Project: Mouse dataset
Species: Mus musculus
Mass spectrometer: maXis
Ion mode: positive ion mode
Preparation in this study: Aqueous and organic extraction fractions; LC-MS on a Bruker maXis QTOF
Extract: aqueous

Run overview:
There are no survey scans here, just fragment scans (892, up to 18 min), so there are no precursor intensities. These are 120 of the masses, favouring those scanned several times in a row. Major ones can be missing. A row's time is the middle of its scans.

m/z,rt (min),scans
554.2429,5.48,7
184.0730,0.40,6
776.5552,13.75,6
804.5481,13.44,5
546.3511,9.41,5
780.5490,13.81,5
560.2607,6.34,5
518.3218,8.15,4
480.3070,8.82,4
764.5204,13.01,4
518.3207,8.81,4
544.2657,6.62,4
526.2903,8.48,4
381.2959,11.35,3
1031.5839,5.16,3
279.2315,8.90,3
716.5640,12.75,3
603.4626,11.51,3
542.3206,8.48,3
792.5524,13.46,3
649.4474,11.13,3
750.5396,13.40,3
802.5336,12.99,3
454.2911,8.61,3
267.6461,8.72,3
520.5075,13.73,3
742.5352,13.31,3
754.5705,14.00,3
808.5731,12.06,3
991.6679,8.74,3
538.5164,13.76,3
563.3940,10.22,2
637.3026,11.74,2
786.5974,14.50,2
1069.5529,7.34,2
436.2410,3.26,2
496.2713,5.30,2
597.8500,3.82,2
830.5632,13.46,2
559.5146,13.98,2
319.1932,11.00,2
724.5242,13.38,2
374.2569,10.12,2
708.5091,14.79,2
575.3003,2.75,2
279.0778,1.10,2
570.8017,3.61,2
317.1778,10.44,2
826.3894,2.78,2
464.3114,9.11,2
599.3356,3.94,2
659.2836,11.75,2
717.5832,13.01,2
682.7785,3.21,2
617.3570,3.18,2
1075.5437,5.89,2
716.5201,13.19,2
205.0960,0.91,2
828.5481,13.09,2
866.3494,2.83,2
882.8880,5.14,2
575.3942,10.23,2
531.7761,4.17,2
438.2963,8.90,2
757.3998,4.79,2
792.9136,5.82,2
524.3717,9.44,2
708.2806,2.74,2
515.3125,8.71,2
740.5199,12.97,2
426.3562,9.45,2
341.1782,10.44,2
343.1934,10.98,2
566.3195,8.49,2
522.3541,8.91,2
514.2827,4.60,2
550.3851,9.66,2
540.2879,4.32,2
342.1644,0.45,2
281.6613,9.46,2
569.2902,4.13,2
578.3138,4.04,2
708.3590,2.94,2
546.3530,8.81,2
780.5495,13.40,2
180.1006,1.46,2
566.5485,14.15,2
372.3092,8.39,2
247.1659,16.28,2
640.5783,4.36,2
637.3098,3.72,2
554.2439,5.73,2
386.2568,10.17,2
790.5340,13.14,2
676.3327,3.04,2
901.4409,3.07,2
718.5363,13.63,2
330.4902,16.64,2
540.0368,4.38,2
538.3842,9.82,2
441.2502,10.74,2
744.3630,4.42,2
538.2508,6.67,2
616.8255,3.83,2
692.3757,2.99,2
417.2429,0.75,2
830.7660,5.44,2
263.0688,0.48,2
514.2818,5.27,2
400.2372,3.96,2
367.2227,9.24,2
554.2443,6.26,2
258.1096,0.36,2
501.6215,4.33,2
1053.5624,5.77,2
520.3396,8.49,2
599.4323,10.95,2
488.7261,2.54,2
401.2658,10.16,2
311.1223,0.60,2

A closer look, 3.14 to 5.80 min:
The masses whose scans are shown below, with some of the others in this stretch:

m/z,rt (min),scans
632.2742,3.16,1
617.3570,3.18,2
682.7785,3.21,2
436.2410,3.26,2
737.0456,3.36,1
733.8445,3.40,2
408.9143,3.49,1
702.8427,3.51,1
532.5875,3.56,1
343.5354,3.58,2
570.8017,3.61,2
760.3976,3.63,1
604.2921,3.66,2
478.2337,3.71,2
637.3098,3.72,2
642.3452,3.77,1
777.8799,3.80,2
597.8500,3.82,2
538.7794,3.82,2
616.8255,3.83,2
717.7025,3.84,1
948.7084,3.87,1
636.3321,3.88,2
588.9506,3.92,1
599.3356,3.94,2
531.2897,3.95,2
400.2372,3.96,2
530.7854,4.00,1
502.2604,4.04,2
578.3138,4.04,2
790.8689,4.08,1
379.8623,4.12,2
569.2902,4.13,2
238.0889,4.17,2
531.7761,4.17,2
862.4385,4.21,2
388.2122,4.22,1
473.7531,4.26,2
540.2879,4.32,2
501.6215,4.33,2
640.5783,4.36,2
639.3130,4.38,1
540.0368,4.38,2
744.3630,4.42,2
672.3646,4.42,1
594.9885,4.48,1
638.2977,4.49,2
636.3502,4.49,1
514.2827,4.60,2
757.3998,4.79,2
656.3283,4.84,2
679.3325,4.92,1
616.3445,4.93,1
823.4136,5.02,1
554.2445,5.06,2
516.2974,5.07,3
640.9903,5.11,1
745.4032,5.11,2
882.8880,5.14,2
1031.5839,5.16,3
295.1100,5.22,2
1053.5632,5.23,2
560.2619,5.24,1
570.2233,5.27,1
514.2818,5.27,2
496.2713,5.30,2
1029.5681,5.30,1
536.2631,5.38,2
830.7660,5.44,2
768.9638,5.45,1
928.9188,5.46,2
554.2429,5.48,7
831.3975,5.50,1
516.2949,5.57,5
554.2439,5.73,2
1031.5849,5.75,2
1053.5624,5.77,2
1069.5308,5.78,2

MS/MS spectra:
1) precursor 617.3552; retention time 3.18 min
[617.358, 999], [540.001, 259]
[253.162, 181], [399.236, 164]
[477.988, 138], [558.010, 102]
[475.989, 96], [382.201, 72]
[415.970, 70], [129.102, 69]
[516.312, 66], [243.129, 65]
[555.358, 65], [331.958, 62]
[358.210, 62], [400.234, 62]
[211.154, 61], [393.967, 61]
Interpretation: Assigned product ions: 555.358 C25H47N8O6+, 516.312 C22H42N7O7+, 243.129 C6H19N4O6+, 129.102 C6H13N2O+. Best ion formula, uncertain: C26H49N8O9+.

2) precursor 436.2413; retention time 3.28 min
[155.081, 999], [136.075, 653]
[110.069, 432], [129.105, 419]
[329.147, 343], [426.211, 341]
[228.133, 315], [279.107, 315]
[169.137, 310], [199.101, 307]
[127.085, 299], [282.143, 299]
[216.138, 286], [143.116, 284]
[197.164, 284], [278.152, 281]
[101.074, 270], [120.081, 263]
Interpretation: Fragments with one fitting formula: 120.081 C8H10N+. Commonly read as 120.081 (phenylalanine immonium), though other structures fit.

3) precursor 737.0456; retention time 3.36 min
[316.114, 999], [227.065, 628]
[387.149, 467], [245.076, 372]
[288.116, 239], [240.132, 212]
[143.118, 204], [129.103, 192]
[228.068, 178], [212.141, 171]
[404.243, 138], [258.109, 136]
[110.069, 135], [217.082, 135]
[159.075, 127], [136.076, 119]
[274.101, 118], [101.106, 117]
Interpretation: Fragments with one fitting formula: 136.076 C8H10NO+.

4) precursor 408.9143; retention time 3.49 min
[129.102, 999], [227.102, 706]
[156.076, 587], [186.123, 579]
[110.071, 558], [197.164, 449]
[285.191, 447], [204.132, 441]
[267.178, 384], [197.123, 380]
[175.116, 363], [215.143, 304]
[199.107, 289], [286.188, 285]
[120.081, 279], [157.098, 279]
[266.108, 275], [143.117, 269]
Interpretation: Fragments with one fitting formula: 129.102 C6H13N2O+, 120.081 C8H10N+. Commonly read as 120.081 (phenylalanine immonium), though other structures fit.

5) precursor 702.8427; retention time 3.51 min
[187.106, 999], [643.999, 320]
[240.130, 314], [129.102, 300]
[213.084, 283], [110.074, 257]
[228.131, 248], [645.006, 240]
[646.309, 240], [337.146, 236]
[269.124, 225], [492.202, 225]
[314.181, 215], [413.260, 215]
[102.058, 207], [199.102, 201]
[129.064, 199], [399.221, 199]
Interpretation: Fragments with one fitting formula: 129.102 C6H13N2O+.

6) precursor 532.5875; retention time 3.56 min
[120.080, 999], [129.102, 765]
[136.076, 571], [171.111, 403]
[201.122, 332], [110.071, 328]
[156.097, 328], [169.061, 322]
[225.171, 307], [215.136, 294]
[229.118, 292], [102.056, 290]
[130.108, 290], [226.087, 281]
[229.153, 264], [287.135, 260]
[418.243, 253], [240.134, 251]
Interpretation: Fragments with one fitting formula: 136.076 C8H10NO+, 120.080 C8H10N+, 110.071 C5H8N3+, 102.056 C4H8NO2+. Commonly read as 136.076 (tyrosine immonium), 120.080 (phenylalanine immonium), 110.071 (histidine immonium), though other structures fit.

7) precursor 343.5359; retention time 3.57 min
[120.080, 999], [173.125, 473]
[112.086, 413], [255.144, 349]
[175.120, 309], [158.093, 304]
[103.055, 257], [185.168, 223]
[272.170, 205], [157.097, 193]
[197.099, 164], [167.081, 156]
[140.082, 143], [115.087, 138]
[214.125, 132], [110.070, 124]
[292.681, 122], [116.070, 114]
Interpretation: Fragments with one fitting formula: 120.080 C8H10N+, 116.070 C5H10NO2+, 115.087 C5H11N2O+, 112.086 C5H10N3+. Commonly read as 120.080 (phenylalanine immonium), though other structures fit.

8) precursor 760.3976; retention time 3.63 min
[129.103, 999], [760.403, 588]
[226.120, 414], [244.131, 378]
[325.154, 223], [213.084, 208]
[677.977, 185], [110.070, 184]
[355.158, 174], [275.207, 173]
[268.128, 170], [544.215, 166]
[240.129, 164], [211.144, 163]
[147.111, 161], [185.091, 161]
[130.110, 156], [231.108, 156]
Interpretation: Fragments with one fitting formula: 129.103 C6H13N2O+, 110.070 C5H8N3+. Commonly read as 110.070 (histidine immonium), though other structures fit.

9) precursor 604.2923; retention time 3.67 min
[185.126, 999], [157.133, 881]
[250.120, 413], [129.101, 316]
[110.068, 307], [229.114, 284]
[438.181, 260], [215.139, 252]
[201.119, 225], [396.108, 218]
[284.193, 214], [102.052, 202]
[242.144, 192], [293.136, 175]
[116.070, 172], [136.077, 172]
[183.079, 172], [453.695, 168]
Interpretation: Fragments with one fitting formula: 116.070 C5H10NO2+.

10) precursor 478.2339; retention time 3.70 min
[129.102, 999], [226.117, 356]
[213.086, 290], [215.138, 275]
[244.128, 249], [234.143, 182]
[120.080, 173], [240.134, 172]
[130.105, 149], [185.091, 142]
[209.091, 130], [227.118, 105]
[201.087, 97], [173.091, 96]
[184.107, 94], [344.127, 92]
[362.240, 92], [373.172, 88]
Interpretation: Fragments with one fitting formula: 129.102 C6H13N2O+, 120.080 C8H10N+. Commonly read as 120.080 (phenylalanine immonium), though other structures fit.

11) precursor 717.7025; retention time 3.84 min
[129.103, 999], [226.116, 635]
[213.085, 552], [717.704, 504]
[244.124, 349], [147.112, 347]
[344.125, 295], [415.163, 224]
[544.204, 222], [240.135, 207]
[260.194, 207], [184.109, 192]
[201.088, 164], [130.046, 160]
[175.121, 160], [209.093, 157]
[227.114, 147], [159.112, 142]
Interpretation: Fragments with one fitting formula: 147.112 C6H15N2O2+, 129.103 C6H13N2O+.

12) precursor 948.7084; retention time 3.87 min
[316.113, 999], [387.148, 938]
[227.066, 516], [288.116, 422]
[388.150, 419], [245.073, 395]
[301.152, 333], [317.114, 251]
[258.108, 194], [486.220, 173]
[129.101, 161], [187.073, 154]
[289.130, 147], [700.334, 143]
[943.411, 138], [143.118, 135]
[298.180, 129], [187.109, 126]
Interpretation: Fragments with one fitting formula: 143.118 C7H15N2O+.

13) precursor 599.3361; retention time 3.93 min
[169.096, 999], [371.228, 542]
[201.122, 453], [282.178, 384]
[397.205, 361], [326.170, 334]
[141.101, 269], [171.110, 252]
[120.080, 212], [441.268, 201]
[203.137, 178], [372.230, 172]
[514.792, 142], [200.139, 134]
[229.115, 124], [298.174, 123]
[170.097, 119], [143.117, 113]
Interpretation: Assigned ions: 326.170 C15H24N3O5+, 201.122 C9H17N2O3+, 169.096 C8H13N2O2+. Ion C27H47N6O9+, likely [M+H]+ of C27H46N6O9; structure open. Class: Polypeptides.

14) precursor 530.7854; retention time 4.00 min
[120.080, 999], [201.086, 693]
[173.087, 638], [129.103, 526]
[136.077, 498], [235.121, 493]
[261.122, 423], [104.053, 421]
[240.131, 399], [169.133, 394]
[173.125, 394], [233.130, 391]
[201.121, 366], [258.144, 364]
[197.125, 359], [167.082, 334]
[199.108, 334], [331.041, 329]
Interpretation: Fragments with one fitting formula: 169.133 C9H17N2O+, 120.080 C8H10N+. Commonly read as 120.080 (phenylalanine immonium), though other structures fit.

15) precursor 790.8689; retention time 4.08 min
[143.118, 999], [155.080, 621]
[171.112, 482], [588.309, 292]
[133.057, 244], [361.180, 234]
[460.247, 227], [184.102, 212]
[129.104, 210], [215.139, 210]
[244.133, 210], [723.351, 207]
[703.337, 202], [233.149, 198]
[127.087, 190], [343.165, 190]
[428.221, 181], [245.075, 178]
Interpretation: Fragments with one fitting formula: 143.118 C7H15N2O+, 127.087 C6H11N2O+.

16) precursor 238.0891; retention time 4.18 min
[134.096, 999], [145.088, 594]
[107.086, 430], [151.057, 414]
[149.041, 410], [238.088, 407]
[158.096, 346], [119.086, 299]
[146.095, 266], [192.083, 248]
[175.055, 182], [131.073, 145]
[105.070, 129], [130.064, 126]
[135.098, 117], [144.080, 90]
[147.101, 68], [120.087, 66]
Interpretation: Ion C12H16NO2S+, likely [M+H]+ of C12H15NO2S; structure open. Class: Carboxylic acids and derivatives.
Possible structures for C12H15NO2S [M+H]+ (probability): 2-(3,4-dimethylphenyl)-1,3-thiazolidine-4-carboxylic acid, Cc1ccc(C2NC(C(=O)O)CS2)cc1C (16%); 2-(3,5-dimethylphenyl)-1,3-thiazolidine-4-carboxylic acid, Cc1cc(C)cc(C2NC(C(=O)O)CS2)c1 (16%); other (68%)

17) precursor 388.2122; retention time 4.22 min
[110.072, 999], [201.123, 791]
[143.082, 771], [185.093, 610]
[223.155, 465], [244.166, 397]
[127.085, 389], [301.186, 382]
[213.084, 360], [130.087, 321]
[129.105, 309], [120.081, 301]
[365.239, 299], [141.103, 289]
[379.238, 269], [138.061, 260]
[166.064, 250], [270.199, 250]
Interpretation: Fragments with one fitting formula: 120.081 C8H10N+. Commonly read as 120.081 (phenylalanine immonium), though other structures fit.

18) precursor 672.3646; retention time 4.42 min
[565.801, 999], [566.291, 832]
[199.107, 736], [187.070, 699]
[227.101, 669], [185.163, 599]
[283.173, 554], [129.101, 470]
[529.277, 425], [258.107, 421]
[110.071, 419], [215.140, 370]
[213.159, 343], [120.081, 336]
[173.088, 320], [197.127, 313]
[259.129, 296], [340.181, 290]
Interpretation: Fragments with one fitting formula: 120.081 C8H10N+, 110.071 C5H8N3+. Commonly read as 120.081 (phenylalanine immonium), 110.071 (histidine immonium), though other structures fit.

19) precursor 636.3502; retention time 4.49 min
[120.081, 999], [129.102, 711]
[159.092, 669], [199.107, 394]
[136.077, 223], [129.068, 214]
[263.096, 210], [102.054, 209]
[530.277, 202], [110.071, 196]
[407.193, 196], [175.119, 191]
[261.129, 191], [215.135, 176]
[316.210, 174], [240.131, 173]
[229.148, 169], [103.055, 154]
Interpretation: Fragments with one fitting formula: 129.102 C6H13N2O+, 120.081 C8H10N+, 102.054 C4H8NO2+. Commonly read as 120.081 (phenylalanine immonium), though other structures fit.

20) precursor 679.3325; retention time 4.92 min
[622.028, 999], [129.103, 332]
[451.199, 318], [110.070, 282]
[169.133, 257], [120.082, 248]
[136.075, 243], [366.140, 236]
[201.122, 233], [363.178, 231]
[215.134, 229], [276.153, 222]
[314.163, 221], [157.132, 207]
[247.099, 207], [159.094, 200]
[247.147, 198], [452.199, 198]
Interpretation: Fragments with one fitting formula: 129.103 C6H13N2O+, 110.070 C5H8N3+. Commonly read as 110.070 (histidine immonium), though other structures fit.

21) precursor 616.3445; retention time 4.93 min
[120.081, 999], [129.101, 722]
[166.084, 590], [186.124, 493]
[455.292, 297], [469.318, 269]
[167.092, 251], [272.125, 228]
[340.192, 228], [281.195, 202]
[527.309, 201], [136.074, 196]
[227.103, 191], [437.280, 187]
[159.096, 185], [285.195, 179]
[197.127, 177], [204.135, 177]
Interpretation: Fragments with one fitting formula: 120.081 C8H10N+. Commonly read as 120.081 (phenylalanine immonium), though other structures fit.

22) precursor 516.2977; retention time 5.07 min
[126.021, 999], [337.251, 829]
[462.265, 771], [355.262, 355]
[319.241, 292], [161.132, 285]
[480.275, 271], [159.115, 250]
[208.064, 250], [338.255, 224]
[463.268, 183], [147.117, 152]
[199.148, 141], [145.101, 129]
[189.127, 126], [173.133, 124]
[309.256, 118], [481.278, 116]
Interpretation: Ion C26H46NO7S+, likely [M+H]+ of C26H45NO7S; structure open. Class: Steroids and steroid derivatives.

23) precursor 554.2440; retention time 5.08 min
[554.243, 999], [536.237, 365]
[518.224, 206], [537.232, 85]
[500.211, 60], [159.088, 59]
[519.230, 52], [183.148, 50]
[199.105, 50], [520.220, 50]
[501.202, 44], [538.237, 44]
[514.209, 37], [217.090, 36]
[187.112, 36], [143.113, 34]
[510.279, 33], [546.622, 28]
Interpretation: The ion is best explained as C30H34F2N3O5+.

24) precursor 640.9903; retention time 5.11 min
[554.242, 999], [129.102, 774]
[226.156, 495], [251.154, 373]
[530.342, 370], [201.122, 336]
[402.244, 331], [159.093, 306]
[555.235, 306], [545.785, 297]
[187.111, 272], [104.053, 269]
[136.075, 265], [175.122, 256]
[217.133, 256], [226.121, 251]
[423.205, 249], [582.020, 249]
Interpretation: Fragments with one fitting formula: 136.075 C8H10NO+, 129.102 C6H13N2O+. Commonly read as 136.075 (tyrosine immonium), though other structures fit.

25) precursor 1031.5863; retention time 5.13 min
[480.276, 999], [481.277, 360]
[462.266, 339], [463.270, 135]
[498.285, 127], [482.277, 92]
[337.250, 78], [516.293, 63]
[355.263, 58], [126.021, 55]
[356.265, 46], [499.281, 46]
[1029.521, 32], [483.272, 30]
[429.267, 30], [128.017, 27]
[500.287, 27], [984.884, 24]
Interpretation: Ion formula C52H91N2O14S2+; adduct and structure open. Class: Steroids and steroid derivatives.

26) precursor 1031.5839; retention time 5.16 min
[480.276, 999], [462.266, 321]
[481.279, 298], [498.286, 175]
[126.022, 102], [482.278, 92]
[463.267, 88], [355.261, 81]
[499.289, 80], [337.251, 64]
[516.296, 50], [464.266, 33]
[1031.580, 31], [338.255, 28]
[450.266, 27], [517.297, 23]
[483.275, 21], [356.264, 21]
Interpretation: Ion formula C52H91N2O14S2+; adduct and structure open. Class: Steroids and steroid derivatives.

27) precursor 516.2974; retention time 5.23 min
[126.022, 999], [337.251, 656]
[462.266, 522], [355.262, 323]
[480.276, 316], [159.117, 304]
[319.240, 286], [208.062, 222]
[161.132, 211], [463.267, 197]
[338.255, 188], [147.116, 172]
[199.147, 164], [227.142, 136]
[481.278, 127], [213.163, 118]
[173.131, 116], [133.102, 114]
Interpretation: Ion C26H46NO7S+, likely [M+H]+ of C26H45NO7S; structure open. Class: Steroids and steroid derivatives.

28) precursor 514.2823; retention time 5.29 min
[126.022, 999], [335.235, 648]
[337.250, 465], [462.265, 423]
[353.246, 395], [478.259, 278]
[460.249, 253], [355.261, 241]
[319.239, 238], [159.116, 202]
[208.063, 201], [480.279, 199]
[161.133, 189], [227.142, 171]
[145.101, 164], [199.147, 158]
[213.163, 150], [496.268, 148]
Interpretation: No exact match. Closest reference: taurohyocholic acid, CC(CCC(=O)NCCS(=O)(=O)O)C1CCC2C3C(O)C(O)C4CC(O)CCC4(C)C3CCC12C ([M+H-H2O]+ 498.2884), shifted by +15.9949 (+O). Ion formula C26H44NO7S+. The formula is firmer than the structure.

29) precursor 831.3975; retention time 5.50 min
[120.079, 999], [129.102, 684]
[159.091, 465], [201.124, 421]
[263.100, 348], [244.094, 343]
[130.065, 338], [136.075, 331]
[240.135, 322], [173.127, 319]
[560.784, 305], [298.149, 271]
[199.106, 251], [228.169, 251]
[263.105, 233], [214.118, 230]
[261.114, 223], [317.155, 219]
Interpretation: Fragments with one fitting formula: 159.091 C10H11N2+, 130.065 C9H8N+, 129.102 C6H13N2O+. Commonly read as 159.091 (tryptophan immonium), 130.065 (indole methylene), though other structures fit.

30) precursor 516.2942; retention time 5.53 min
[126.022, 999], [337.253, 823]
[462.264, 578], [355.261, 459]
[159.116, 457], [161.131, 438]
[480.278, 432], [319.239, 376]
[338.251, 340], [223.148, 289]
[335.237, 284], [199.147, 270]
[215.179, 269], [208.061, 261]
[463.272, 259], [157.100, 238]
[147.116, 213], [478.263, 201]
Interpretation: Assigned product ions: 462.264 C26H40NO4S+, 355.261 C24H35O2+, 126.022 C2H8NO3S+. Ion C26H46NO7S+, likely [M+H]+ of C26H45NO7S; structure open. Class: Steroids and steroid derivatives.

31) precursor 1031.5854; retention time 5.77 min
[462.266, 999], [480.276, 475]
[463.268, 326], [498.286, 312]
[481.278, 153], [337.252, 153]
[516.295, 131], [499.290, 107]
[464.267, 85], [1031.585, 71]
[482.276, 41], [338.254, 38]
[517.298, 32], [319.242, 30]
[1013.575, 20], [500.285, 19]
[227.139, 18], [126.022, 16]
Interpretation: Ion formula C52H91N2O14S2+; adduct and structure open. Class: Steroids and steroid derivatives.

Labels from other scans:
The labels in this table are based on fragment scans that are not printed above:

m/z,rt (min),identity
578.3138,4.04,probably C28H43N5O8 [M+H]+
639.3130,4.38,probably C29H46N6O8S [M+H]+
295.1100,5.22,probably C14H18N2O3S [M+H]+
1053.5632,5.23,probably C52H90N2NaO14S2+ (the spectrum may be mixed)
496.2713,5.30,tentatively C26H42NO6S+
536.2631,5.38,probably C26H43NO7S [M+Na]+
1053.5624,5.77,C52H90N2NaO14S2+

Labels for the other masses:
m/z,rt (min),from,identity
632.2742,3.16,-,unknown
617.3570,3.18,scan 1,tentatively C26H49N8O9+
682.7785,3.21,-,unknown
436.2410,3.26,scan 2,unknown
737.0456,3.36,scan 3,unknown
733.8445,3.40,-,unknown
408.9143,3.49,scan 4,unknown
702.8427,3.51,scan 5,unknown
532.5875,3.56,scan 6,unknown
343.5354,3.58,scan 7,unknown
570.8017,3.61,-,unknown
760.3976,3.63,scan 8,unknown
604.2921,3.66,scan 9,unknown
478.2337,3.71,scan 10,unknown
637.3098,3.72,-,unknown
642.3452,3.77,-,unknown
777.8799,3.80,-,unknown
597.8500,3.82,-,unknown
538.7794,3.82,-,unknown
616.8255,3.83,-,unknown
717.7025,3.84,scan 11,unknown
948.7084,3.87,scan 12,unknown
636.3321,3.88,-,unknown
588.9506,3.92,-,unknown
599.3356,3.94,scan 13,probably C27H46N6O9 [M+H]+
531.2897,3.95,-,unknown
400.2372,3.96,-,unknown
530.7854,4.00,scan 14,unknown
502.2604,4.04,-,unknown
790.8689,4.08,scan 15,unknown
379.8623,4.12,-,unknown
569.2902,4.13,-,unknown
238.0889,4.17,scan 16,probably C12H15NO2S [M+H]+
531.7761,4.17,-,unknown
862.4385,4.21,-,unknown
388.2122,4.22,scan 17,unknown
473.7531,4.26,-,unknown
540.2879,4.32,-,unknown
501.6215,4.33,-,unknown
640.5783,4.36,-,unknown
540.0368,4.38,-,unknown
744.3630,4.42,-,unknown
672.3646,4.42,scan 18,unknown
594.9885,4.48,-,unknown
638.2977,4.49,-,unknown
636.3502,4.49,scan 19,unknown
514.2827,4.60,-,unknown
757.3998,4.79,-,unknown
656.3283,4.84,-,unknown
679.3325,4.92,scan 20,unknown
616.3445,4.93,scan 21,unknown
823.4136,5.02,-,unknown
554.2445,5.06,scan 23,C30H34F2N3O5+
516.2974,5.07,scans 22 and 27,probably C26H45NO7S [M+H]+
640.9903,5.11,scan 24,unknown
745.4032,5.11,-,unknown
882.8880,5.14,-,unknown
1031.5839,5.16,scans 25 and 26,C52H91N2O14S2+
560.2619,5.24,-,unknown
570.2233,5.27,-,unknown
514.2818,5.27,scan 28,C26H44NO7S+
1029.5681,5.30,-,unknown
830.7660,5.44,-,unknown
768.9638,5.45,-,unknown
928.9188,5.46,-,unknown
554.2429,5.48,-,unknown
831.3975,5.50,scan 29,unknown
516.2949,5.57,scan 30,probably C26H45NO7S [M+H]+
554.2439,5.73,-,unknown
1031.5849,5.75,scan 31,C52H91N2O14S2+
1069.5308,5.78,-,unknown